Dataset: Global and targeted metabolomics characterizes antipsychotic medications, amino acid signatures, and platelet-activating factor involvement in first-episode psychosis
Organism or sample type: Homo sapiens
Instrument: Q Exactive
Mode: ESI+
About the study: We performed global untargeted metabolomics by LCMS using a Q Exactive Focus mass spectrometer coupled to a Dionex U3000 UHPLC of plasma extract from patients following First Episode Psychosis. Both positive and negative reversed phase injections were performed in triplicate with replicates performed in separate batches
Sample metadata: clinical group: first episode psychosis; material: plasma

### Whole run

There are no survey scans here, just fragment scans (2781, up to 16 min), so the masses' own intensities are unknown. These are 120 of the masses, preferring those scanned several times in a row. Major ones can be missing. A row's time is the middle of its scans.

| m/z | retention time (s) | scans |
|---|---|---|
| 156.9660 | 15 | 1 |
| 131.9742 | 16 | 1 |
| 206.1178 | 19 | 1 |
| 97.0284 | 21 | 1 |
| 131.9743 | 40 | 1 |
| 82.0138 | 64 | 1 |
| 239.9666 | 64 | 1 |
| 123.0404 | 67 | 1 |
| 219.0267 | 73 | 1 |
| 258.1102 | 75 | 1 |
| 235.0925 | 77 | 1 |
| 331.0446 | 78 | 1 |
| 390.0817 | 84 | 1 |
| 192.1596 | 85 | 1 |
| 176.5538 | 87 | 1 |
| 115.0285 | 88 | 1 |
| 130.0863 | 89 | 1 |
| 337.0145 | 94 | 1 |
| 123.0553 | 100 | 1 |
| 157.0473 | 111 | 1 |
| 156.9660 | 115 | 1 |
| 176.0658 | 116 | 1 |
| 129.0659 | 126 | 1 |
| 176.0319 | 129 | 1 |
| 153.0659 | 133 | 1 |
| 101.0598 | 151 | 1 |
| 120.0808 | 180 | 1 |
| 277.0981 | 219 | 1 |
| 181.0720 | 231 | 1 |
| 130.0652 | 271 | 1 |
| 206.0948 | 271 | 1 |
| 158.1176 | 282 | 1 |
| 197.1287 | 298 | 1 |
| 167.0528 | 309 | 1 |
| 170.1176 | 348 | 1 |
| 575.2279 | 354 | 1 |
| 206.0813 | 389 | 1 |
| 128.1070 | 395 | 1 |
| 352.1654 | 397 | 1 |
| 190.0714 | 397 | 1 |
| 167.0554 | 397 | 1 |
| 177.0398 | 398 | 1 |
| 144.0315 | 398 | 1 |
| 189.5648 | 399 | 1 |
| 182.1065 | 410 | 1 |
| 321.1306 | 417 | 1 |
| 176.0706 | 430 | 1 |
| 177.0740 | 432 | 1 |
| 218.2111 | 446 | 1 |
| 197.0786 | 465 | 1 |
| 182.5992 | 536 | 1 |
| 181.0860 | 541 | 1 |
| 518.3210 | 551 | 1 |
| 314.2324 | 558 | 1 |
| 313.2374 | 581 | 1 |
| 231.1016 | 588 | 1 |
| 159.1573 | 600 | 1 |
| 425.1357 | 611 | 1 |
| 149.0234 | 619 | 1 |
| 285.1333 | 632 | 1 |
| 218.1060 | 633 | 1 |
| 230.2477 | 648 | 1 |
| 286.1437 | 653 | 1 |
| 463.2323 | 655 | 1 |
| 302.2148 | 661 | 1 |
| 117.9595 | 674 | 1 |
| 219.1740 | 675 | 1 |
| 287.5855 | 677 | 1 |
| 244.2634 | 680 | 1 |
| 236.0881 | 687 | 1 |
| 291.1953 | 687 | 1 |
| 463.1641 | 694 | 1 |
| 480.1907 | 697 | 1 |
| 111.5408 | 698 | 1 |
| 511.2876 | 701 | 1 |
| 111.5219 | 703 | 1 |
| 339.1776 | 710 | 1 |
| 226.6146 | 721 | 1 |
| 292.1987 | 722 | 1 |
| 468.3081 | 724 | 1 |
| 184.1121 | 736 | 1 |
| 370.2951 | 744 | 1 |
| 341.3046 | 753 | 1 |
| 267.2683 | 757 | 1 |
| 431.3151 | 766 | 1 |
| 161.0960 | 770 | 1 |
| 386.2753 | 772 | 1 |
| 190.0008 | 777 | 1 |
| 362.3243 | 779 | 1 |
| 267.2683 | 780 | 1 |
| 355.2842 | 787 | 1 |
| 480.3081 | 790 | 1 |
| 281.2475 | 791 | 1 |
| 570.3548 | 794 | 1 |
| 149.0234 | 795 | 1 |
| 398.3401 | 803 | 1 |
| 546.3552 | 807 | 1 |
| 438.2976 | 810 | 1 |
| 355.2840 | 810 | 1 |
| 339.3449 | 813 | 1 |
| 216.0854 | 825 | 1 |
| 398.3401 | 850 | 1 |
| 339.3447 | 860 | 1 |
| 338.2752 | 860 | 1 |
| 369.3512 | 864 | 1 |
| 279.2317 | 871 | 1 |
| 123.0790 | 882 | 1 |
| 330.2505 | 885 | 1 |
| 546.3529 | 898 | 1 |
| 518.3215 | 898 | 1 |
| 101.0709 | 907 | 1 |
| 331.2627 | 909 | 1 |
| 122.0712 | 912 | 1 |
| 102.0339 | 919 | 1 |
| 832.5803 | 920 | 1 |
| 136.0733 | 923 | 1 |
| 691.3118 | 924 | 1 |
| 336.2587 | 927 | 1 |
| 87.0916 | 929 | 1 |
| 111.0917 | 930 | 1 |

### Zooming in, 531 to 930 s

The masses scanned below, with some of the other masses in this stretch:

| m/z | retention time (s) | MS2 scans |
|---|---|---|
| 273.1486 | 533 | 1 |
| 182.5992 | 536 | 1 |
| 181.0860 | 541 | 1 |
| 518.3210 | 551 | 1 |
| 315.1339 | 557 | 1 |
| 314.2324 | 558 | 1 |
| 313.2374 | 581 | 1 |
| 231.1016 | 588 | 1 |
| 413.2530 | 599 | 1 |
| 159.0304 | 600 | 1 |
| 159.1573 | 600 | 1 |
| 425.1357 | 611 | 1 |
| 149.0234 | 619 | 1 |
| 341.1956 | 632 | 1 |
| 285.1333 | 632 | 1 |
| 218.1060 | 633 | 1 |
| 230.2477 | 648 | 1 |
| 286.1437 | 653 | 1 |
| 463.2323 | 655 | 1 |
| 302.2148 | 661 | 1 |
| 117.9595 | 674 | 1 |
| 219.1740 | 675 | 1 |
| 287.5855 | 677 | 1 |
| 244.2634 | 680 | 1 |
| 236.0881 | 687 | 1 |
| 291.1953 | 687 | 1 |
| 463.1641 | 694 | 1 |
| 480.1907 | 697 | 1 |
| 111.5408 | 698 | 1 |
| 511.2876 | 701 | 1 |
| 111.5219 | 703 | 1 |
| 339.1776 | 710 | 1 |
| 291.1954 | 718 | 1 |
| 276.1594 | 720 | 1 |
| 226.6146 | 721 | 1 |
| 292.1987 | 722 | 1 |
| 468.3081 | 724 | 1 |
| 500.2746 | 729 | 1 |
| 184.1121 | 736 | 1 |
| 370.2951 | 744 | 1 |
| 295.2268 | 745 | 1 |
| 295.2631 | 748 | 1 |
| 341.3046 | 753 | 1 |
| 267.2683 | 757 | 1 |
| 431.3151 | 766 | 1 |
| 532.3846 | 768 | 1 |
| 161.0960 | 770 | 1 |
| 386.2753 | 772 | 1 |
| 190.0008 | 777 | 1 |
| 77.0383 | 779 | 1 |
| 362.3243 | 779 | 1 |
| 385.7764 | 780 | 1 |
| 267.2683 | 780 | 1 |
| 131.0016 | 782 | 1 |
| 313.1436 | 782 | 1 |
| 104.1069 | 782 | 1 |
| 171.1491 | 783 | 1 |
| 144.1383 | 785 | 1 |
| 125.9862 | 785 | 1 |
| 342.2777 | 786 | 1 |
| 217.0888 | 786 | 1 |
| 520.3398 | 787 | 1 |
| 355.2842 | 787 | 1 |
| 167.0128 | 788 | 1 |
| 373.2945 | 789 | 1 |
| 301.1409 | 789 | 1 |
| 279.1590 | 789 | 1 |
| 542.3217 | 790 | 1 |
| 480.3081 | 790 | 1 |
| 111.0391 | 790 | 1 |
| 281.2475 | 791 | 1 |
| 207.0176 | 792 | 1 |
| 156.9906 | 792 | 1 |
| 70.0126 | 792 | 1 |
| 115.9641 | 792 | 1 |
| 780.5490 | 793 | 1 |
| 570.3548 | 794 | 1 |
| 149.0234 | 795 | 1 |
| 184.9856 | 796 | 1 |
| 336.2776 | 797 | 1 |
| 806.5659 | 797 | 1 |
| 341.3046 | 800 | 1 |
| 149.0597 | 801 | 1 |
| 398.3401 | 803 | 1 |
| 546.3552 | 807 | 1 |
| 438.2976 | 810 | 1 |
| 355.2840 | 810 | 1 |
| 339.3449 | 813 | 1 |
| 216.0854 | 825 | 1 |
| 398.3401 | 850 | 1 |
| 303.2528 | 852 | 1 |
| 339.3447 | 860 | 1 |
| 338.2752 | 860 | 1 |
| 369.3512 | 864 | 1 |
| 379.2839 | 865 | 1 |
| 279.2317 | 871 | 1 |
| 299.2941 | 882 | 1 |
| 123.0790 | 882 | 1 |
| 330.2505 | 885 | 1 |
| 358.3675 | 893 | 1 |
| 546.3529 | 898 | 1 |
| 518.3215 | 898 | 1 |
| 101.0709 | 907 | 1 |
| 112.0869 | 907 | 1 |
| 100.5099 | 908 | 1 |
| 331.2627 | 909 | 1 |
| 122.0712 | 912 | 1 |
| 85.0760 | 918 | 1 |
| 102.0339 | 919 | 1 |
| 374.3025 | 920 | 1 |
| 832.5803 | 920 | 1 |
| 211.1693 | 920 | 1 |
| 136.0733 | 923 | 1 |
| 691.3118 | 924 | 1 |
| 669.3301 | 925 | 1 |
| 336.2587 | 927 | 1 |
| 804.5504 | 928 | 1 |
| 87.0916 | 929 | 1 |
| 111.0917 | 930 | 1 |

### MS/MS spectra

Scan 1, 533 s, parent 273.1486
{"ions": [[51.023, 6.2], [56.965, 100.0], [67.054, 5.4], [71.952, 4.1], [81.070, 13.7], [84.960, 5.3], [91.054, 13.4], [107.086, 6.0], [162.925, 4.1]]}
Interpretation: Best ion formula, uncertain: C17H21O3+. Some main peaks are unassigned, so the spectrum may be mixed.

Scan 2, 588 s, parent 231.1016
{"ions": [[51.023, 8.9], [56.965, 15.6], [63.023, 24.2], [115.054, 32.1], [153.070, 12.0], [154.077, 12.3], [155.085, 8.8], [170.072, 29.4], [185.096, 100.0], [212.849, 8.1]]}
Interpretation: Likely formula C14H14O3 ([M+H]+, ion C14H15O3+). Class: Naphthalenes.
Assigned peaks: 51.023 C4H3+ (C10H12O3 lost) | 63.023 C5H3+ (C9H12O3 lost) | 115.054 C9H7+ (C5H8O3 lost) | 153.070 C12H9+ (C2H6O3 lost) | 154.077 C12H10+• | 155.085 C12H11+ (C2H4O3 lost) | 170.072 C12H10O+• | 185.096 C13H13O+ (CH2O2 lost)

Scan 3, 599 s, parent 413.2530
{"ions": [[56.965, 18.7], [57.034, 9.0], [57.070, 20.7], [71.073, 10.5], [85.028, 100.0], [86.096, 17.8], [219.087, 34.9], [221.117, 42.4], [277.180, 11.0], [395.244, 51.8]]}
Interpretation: Precursor ion composition C22H37O7+; no structure assigned.
Assigned peaks: 57.034 C3H5O+ | 57.070 C4H9+ | 85.028 C4H5O2+ | 219.087 C9H15O6+ (C13H22O lost) | 221.117 C13H17O3+ (C9H20O4 lost) | 277.180 C17H25O3+ (C5H12O4 lost) | 395.244 C22H35O6+ (H2O lost)

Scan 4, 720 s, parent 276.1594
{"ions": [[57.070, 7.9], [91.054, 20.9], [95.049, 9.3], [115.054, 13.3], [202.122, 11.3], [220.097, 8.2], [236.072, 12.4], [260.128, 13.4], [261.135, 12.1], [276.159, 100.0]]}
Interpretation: Likely formula C16H21NO3 ([M+H]+, ion C16H22NO3+). Class: Benzoxazoles.
Assigned peaks: 57.070 C4H9+ | 91.054 C7H7+ (C9H15NO3 lost) | 95.049 C6H7O+ (C10H15NO2 lost) | 115.054 C9H7+ (C7H15NO3 lost) | 202.122 C13H16NO+ (C3H6O2 lost) | 220.097 C12H14NO3+ (C4H8 lost) | 260.128 C15H18NO3+ (CH4 lost) | 276.159 C16H22NO3+ precursor

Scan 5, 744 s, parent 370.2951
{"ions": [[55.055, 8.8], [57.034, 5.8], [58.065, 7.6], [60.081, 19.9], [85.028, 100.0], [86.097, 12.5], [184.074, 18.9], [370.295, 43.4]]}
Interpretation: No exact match. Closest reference: CAR 12:0 ([M+H]+ 344.2795), shifted by +26.0157 (+C2H2). (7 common, 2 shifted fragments) That gives C21H39NO4 ([M+H]+). Treat the relationship as a lead only.
Assigned peaks: 55.055 C4H7+ | 57.034 C3H5O+ | 58.065 C3H8N+ | 60.081 C3H10N+ | 85.028 C4H5O2+ | 86.097 C5H12N+ | 370.295 C21H40NO4+ precursor

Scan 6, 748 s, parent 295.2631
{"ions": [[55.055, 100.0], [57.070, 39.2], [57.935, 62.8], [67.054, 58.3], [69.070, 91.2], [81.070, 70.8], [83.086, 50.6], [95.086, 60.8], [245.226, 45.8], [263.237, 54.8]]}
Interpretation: The ion is C19H35O2+. Class: Fatty Acyls.
Assigned peaks: 55.055 C4H7+ | 57.070 C4H9+ | 67.054 C5H7+ | 69.070 C5H9+ | 81.070 C6H9+ | 83.086 C6H11+ | 95.086 C7H11+ | 245.226 C18H29+ | 263.237 C18H31O+ (CH4O lost)

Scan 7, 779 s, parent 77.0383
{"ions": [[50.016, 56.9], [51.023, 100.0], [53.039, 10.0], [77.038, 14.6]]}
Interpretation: Best ion formula, uncertain: C6H5+.
Assigned peaks: 50.016 C4H2+• | 51.023 C4H3+ (C2H2 lost) | 77.038 C6H5+ precursor

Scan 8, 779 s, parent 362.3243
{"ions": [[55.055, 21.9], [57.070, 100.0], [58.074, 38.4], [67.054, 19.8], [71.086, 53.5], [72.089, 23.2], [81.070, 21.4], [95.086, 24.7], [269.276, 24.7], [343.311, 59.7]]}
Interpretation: Fragments with one fitting formula: 95.086 C7H11+, 81.070 C6H9+, 71.086 C5H11+, 67.054 C5H7+, 57.070 C4H9+, 55.055 C4H7+.

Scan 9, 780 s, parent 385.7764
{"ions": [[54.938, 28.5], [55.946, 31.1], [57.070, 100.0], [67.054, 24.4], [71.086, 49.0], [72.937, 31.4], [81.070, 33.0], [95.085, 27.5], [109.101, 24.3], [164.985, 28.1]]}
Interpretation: Fragments with one fitting formula: 109.101 C8H13+, 95.085 C7H11+, 81.070 C6H9+, 71.086 C5H11+, 67.054 C5H7+, 57.070 C4H9+.

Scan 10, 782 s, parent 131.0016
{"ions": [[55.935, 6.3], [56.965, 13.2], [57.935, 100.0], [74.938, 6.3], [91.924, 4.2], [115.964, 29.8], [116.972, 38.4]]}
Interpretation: Reads as inorganic or metal-containing ion.

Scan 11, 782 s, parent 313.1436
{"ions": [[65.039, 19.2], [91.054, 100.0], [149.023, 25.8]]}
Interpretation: The ion is C19H21O4+. Class: Benzene and substituted derivatives.
Assigned peaks: 65.039 C5H5+ | 91.054 C7H7+ | 149.023 C8H5O3+ (C11H16O lost)

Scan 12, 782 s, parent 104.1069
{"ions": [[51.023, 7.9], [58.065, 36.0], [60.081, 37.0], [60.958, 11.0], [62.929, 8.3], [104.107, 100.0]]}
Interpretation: Likely Choline, C[N+](C)(C)CCO (C5H14NO, [M]+). Class: Organonitrogen compounds.
Assigned peaks: 58.065 C3H8N+ dimethyliminium | 60.081 C3H10N+ protonated trimethylamine | 104.107 C5H14NO+ precursor
Candidates for C5H14NO [M]+, with the chance of each: 82% Choline, C[N+](C)(C)CCO | 18% not listed

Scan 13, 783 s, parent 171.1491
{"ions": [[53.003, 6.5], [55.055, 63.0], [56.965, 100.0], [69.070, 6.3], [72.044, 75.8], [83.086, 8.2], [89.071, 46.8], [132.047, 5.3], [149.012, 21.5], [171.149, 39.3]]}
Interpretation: Likely formula C9H18N2O ([M+H]+, ion C9H19N2O+).
Assigned peaks: 53.003 C3HO+ | 55.055 C4H7+ (C5H12N2O lost) | 69.070 C5H9+ (C4H10N2O lost) | 72.044 C3H6NO+ (C6H13N lost) | 83.086 C6H11+ (C3H8N2O lost) | 89.071 C3H9N2O+ (C6H10 lost) | 171.149 C9H19N2O+ precursor
Candidates for C9H18N2O [M+H]+, with the chance of each: 38% 3-Cyclohexyl-1,1-dimethylurea, CN(C)C(=O)NC1CCCCC1 | 62% not listed

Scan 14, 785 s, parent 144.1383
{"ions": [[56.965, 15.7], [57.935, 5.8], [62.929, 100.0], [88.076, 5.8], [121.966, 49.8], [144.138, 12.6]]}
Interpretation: The ion is C8H18NO+. A better scan would help confirm this. Some main peaks are unassigned, so the spectrum may be mixed.

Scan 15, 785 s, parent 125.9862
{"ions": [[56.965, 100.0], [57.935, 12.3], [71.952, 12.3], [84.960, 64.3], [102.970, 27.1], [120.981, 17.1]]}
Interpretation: Reads as inorganic or metal-containing ion.

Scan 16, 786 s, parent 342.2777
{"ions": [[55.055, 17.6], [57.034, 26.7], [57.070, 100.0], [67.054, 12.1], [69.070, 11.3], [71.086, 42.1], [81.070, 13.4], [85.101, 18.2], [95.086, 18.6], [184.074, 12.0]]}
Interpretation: Tentative formulas, best first: C23H36NO+ 0.22. Fragments with one fitting formula: 95.086 C7H11+, 85.101 C6H13+, 81.070 C6H9+, 71.086 C5H11+, 69.070 C5H9+, 67.054 C5H7+, 57.070 C4H9+, 57.034 C3H5O+, 55.055 C4H7+.

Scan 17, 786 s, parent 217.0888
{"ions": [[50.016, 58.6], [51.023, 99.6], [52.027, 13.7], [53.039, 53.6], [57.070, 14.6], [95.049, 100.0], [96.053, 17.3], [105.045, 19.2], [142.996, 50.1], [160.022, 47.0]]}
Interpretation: Tentative formulas, best first: C10H17O3S+ 0.22. Fragments with one fitting formula: 95.049 C6H7O+, 57.070 C4H9+, 53.039 C4H5+, 51.023 C4H3+.

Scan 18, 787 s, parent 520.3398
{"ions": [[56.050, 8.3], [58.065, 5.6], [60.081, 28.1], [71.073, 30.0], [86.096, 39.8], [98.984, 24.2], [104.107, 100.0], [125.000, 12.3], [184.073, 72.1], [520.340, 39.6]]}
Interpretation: Level 3: LPC 18:2 | C26H50NO7P | [M+H]+.
Assigned peaks: 56.050 C3H6N+ | 58.065 C3H8N+ | 60.081 C3H10N+ | 86.096 C5H12N+ | 98.984 H4O4P+ | 104.107 C5H14NO+ | 125.000 C2H6O4P+ | 184.073 C5H15NO4P+ | 520.340 C26H51NO7P+ precursor

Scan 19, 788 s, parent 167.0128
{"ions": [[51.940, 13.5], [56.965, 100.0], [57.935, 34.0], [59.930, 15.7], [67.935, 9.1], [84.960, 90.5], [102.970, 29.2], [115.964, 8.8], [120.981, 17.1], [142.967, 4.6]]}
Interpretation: Reads as inorganic or metal-containing ion.

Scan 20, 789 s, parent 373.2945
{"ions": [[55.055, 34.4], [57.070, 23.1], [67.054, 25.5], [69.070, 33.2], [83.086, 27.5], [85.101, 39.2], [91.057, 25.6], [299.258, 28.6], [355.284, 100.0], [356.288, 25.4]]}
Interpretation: Tentatively the lipid MG 18:1;O (C21H40O5, [M+H]+).
Assigned peaks: 55.055 C4H7+ | 57.070 C4H9+ | 67.054 C5H7+ | 69.070 C5H9+ | 83.086 C6H11+ | 85.101 C6H13+ | 299.258 C18H35O3+ (C3H6O2 lost) | 355.284 C21H39O4+ (H2O lost)

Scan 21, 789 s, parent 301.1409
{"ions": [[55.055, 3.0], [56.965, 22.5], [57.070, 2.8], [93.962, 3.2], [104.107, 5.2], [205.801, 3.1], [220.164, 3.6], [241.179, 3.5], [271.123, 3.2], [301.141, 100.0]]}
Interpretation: Best ion formula, uncertain: C16H22NaO4+.

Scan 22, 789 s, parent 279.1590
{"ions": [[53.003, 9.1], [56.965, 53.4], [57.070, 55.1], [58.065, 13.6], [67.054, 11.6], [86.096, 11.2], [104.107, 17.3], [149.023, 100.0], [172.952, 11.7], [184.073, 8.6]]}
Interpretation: Fragments with one fitting formula: 104.107 C5H14NO+, 86.096 C5H12N+, 67.054 C5H7+, 58.065 C3H8N+, 57.070 C4H9+. Possible markers: 104.107 (choline).

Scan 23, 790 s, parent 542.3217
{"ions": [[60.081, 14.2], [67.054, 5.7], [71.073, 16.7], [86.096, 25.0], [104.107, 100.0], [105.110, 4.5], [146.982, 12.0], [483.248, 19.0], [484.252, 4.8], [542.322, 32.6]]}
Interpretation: Comes out with scan 18, and the two masses fit one molecule, C26H50NO7P, as [M+H]+ there and [M+Na]+ here. That would make the ion C26H50NNaO7P+.
Assigned peaks: 60.081 C3H10N+ | 67.054 C5H7+ | 86.096 C5H12N+ | 104.107 C5H14NO+ | 146.982 C2H5NaO4P+ | 483.248 C23H41NaO7P+ (C3H9N lost) | 542.322 C26H50NNaO7P+ precursor

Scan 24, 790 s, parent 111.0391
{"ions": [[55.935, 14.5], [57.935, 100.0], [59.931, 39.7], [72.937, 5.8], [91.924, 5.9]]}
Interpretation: Reads as inorganic or metal-containing ion.

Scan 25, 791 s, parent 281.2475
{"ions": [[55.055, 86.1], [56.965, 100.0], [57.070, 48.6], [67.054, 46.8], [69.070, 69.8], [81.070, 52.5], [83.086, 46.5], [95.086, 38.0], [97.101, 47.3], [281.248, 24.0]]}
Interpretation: The ion is C18H33O2+. Class: Fatty Acyls.
Assigned peaks: 55.055 C4H7+ | 57.070 C4H9+ | 67.054 C5H7+ | 69.070 C5H9+ | 81.070 C6H9+ | 83.086 C6H11+ (C12H22O2 lost) | 95.086 C7H11+ (C11H22O2 lost) | 97.101 C7H13+ (C11H20O2 lost) | 281.248 C18H33O2+ precursor

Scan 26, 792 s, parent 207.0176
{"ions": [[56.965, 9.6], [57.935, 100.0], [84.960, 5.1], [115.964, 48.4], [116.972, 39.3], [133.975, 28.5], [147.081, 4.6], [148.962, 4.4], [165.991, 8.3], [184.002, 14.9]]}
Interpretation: Reads as inorganic or metal-containing ion.

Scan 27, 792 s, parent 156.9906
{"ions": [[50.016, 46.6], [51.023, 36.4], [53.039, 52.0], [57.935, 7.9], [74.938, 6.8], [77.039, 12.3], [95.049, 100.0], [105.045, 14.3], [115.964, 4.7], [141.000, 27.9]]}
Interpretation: No annotation.

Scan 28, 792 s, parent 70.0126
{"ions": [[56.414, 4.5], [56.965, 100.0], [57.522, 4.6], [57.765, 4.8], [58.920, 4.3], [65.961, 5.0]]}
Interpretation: Reads as inorganic or metal-containing ion. A better scan would help confirm this.

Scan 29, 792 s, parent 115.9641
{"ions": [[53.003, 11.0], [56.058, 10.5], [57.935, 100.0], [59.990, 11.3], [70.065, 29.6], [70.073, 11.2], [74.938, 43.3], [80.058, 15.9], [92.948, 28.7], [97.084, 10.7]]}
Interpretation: Reads as nickel adduct ion (NiC2H4NO+).

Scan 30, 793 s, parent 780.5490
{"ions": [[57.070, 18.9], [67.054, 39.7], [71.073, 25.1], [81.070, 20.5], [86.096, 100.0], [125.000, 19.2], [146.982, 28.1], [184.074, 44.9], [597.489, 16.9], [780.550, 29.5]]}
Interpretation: Tentatively the lipid PC 36:5 (C44H78NO8P, [M+H]+).
Assigned peaks: 57.070 C4H9+ | 67.054 C5H7+ | 81.070 C6H9+ | 86.096 C5H12N+ | 125.000 C2H6O4P+ | 184.074 C5H15NO4P+ | 597.489 C39H65O4+ (C5H14NO4P lost) | 780.550 C44H79NO8P+ precursor

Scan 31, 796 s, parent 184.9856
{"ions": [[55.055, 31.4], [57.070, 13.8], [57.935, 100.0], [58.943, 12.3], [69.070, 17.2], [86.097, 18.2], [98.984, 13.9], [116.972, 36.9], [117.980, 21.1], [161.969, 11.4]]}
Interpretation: Reads as inorganic or metal-containing ion.

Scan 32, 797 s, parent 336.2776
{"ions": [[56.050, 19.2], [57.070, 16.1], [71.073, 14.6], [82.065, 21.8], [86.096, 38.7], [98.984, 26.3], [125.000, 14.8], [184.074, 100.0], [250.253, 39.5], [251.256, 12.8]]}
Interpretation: Fragments with one fitting formula: 86.096 C5H12N+, 82.065 C5H8N+, 57.070 C4H9+, 56.050 C3H6N+.

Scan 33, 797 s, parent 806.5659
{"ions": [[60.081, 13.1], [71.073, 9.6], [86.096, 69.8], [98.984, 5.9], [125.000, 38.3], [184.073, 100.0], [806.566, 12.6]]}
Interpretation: Likely the lipid PC 38:6 (C46H80NO8P, [M+H]+).
Assigned peaks: 60.081 C3H10N+ | 86.096 C5H12N+ | 98.984 H4O4P+ | 125.000 C2H6O4P+ | 184.073 C5H15NO4P+ | 806.566 C46H81NO8P+ precursor

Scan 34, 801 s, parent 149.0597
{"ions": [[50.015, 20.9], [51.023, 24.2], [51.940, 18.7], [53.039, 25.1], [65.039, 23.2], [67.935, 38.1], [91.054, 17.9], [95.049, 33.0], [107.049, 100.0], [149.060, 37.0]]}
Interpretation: Likely formula C9H8O2 ([M+H]+, ion C9H9O2+).
Assigned peaks: 50.015 C4H2+• | 51.023 C4H3+ (C5H6O2 lost) | 53.039 C4H5+ (C5H4O2 lost) | 65.039 C5H5+ (C4H4O2 lost) | 91.054 C7H7+ (C2H2O2 lost) | 95.049 C6H7O+ (C3H2O lost) | 107.049 C7H7O+ (C2H2O lost) | 149.060 C9H9O2+ precursor
Candidates for C9H8O2 [M+H]+, with the chance of each: 10% 2-methylidene-4H-1,3-benzodioxine, C=C1OCc2ccccc2O1 | 4% 2a,7a-dihydro-2H-oxeto[2,3-b][1]benzofuran, c1ccc2c(c1)OC1OCC21 | 86% not listed

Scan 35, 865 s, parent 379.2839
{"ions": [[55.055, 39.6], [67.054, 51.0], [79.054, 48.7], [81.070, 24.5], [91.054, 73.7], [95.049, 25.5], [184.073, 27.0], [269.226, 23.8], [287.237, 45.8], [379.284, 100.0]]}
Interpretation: Formula only (level 4): ion C23H39O4+; adduct uncertain.
Assigned peaks: 55.055 C4H7+ | 67.054 C5H7+ | 79.054 C6H7+ | 81.070 C6H9+ | 91.054 C7H7+ | 95.049 C6H7O+ | 269.226 C20H29+ | 287.237 C20H31O+ (C3H8O3 lost) | 379.284 C23H39O4+ precursor

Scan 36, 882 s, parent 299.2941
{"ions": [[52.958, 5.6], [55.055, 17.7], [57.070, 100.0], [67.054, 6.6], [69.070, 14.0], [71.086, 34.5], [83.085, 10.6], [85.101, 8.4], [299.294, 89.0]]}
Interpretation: The ion is C19H39O2+. Class: Fatty Acyls.
Assigned peaks: 55.055 C4H7+ | 57.070 C4H9+ | 67.054 C5H7+ | 69.070 C5H9+ | 71.086 C5H11+ | 83.085 C6H11+ | 85.101 C6H13+ | 299.294 C19H39O2+ precursor

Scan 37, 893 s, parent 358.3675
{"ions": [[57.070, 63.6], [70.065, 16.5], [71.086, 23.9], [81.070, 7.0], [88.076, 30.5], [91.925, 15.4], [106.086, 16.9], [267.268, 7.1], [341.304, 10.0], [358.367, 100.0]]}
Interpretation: The ion is C22H48NO2+.
Assigned peaks: 57.070 C4H9+ | 71.086 C5H11+ | 81.070 C6H9+ | 358.367 C22H48NO2+ precursor

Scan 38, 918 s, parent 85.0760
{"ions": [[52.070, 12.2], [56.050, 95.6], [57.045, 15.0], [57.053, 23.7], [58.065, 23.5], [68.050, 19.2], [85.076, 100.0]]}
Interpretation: Likely formula C4H8N2 ([M+H]+, ion C4H9N2+).
Assigned peaks: 56.050 C3H6N+ (CH3N lost) | 57.045 C2H5N2+ (C2H4 lost) | 58.065 C3H8N+ (HCN lost) | 68.050 C4H6N+ (NH3 lost) | 85.076 C4H9N2+ precursor

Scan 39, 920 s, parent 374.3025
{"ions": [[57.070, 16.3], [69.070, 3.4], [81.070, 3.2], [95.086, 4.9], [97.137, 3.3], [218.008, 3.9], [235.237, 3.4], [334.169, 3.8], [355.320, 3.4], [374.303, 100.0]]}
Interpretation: The ion is C22H41NNaO2+. Another ion of the same compound would help confirm this.
Assigned peaks: 57.070 C4H9+ | 69.070 C5H9+ | 81.070 C6H9+ | 95.086 C7H11+ | 374.303 C22H41NNaO2+ precursor

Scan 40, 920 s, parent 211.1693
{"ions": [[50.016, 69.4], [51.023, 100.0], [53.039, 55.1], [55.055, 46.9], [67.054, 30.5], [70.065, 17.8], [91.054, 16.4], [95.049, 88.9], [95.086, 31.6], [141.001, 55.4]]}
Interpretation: Formula only (level 4): ion C13H23O2+; adduct uncertain.
Assigned peaks: 50.016 C4H2+• | 51.023 C4H3+ (C9H20O2 lost) | 53.039 C4H5+ (C9H18O2 lost) | 55.055 C4H7+ (C9H16O2 lost) | 67.054 C5H7+ (C8H16O2 lost) | 91.054 C7H7+ | 95.049 C6H7O+ (C7H16O lost) | 95.086 C7H11+ (C6H12O2 lost)

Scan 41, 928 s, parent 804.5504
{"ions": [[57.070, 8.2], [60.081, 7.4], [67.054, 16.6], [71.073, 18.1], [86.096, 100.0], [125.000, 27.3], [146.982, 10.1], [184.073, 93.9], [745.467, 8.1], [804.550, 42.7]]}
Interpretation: Likely formula C46H78NO8P ([M+H]+, ion C46H79NO8P+). Class: Glycerophospholipids.
Assigned peaks: 57.070 C4H9+ | 60.081 C3H10N+ | 67.054 C5H7+ | 86.096 C5H12N+ | 125.000 C2H6O4P+ | 184.073 C5H15NO4P+ | 804.550 C46H79NO8P+ precursor

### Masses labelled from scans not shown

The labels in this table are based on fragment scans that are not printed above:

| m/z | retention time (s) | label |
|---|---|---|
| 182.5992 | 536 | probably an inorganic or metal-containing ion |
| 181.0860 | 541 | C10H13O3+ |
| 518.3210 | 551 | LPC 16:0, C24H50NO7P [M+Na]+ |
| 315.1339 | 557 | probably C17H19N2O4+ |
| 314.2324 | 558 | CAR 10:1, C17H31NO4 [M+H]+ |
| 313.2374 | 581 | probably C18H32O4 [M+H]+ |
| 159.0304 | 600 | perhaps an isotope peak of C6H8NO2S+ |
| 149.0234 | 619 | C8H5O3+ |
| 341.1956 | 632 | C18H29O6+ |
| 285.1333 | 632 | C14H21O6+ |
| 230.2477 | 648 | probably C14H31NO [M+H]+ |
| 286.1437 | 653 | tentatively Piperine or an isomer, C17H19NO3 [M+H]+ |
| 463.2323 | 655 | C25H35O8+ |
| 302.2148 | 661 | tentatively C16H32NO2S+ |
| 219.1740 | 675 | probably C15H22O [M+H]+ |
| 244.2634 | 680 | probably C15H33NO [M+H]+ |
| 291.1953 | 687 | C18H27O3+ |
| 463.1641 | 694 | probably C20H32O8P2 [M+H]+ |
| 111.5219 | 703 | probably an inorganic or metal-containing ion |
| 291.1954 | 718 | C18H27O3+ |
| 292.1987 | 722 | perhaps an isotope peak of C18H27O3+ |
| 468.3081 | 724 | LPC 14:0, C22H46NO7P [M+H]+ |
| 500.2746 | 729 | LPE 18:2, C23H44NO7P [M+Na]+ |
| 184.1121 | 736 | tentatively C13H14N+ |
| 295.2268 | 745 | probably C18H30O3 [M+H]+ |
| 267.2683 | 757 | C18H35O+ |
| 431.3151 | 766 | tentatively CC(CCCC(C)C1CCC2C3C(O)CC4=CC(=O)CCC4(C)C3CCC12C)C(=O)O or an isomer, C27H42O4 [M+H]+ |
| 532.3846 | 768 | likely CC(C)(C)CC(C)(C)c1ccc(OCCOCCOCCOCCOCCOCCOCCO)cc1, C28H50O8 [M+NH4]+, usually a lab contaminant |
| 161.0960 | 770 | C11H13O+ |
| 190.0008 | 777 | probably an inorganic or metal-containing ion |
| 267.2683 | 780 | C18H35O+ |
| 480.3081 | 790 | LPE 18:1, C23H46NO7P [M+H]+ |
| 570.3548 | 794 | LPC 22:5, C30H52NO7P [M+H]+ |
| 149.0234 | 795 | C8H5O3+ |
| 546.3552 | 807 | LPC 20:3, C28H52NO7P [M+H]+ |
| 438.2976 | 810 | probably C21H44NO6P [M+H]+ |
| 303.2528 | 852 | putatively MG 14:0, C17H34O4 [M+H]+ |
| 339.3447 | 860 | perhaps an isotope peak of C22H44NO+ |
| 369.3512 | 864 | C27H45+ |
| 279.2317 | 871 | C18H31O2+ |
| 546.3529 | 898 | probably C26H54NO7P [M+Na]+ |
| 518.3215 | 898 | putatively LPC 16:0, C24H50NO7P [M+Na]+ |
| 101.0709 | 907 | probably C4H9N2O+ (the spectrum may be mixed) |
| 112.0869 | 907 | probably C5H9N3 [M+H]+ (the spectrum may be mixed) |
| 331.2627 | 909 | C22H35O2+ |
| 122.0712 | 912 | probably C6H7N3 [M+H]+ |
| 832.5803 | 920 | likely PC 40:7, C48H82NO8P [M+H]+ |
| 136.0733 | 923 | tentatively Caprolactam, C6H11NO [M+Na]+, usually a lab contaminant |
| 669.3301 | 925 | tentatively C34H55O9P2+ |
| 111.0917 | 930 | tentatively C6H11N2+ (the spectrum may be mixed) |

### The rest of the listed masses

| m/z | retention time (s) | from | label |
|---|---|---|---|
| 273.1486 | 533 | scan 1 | tentatively C17H21O3+ (the spectrum may be mixed) |
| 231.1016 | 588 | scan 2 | probably C14H14O3 [M+H]+ |
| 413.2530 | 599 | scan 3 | C22H37O7+ |
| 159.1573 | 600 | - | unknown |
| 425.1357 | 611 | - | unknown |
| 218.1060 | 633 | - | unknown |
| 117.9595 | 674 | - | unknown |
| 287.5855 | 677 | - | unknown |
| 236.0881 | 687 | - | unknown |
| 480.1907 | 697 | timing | probably [M+NH4]+ of the molecule that gives 463.1641 (C20H32O8P2) |
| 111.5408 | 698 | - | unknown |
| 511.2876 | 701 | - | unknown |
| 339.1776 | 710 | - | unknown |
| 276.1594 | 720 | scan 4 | probably C16H21NO3 [M+H]+ |
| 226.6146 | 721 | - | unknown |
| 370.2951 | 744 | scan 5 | probably C21H39NO4 [M+H]+ |
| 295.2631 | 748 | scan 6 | C19H35O2+ |
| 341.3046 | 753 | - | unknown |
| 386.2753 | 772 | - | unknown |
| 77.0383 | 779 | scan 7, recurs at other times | tentatively C6H5+ (perhaps background, or a peak's tail) |
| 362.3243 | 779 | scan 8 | unknown |
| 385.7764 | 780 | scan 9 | unknown |
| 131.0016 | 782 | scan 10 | probably an inorganic or metal-containing ion |
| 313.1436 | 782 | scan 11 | C19H21O4+ |
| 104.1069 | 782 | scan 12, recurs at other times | likely Choline, C5H14NO [M]+ (perhaps background, or a peak's tail) |
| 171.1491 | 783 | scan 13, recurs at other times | probably C9H18N2O [M+H]+ (perhaps background, or a peak's tail) |
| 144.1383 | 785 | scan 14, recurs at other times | probably C8H18NO+ (the spectrum may be mixed) (perhaps background, or a peak's tail) |
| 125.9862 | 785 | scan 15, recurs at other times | probably an inorganic or metal-containing ion (perhaps background, or a peak's tail) |
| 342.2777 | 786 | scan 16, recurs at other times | unknown (perhaps background, or a peak's tail) |
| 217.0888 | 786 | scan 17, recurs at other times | unknown (perhaps background, or a peak's tail) |
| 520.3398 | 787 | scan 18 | LPC 18:2, C26H50NO7P [M+H]+ |
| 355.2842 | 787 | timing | probably [M+H-H2O]+ of the molecule that gives 373.2945 (tentatively MG 18:1;O) |
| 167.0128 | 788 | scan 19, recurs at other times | probably an inorganic or metal-containing ion (perhaps background, or a peak's tail) |
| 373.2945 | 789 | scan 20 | tentatively MG 18:1;O, C21H40O5 [M+H]+ |
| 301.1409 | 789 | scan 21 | tentatively C16H22NaO4+ |
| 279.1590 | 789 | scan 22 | unknown |
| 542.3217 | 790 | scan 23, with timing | probably [M+Na]+ of the molecule that gives 520.3398 (LPC 18:2) |
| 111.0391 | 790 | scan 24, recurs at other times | probably an inorganic or metal-containing ion (perhaps background, or a peak's tail) |
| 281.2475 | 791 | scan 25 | C18H33O2+ |
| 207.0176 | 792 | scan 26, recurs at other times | probably an inorganic or metal-containing ion (perhaps background, or a peak's tail) |
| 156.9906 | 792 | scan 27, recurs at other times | unknown (perhaps background, or a peak's tail) |
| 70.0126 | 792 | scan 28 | probably an inorganic or metal-containing ion |
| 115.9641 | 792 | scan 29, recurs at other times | probably a nickel adduct ion (perhaps background, or a peak's tail) |
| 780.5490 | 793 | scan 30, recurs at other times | tentatively PC 36:5, C44H78NO8P [M+H]+ (perhaps background, or a peak's tail) |
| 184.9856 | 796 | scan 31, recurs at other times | probably an inorganic or metal-containing ion (perhaps background, or a peak's tail) |
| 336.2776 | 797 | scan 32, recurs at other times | unknown (perhaps background, or a peak's tail) |
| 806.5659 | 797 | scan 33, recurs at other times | likely PC 38:6, C46H80NO8P [M+H]+ (perhaps background, or a peak's tail) |
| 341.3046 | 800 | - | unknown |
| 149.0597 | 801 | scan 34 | probably C9H8O2 [M+H]+ |
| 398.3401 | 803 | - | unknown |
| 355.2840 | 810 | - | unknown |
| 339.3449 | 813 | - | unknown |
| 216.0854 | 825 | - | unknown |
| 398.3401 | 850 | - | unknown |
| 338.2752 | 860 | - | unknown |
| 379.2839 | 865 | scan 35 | C23H39O4+ |
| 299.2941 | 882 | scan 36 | C19H39O2+ |
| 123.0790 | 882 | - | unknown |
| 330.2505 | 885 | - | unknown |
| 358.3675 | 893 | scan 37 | C22H48NO2+ |
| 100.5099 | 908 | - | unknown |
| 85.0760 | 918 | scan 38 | probably C4H8N2 [M+H]+ |
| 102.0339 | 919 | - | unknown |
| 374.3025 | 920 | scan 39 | probably C22H41NNaO2+ |
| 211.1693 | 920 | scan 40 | C13H23O2+ |
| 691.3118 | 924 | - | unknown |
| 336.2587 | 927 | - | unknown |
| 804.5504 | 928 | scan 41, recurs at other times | probably C46H78NO8P [M+H]+ (perhaps background, or a peak's tail) |
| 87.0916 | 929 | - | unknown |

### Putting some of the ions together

- At 694 s, 2 masses probably come from one molecule, C20H32O8P2: 463.1641 [M+H]+ and 480.1907 [M+NH4]+.
- At 787 s, 2 masses probably come from one molecule, LPC 18:2 (C26H50NO7P): 520.3398 [M+H]+ and 542.3217 [M+Na]+.
- At 789 s, 2 masses probably come from one molecule, tentatively MG 18:1;O (C21H40O5): 373.2945 [M+H]+ and 355.2842 [M+H-H2O]+.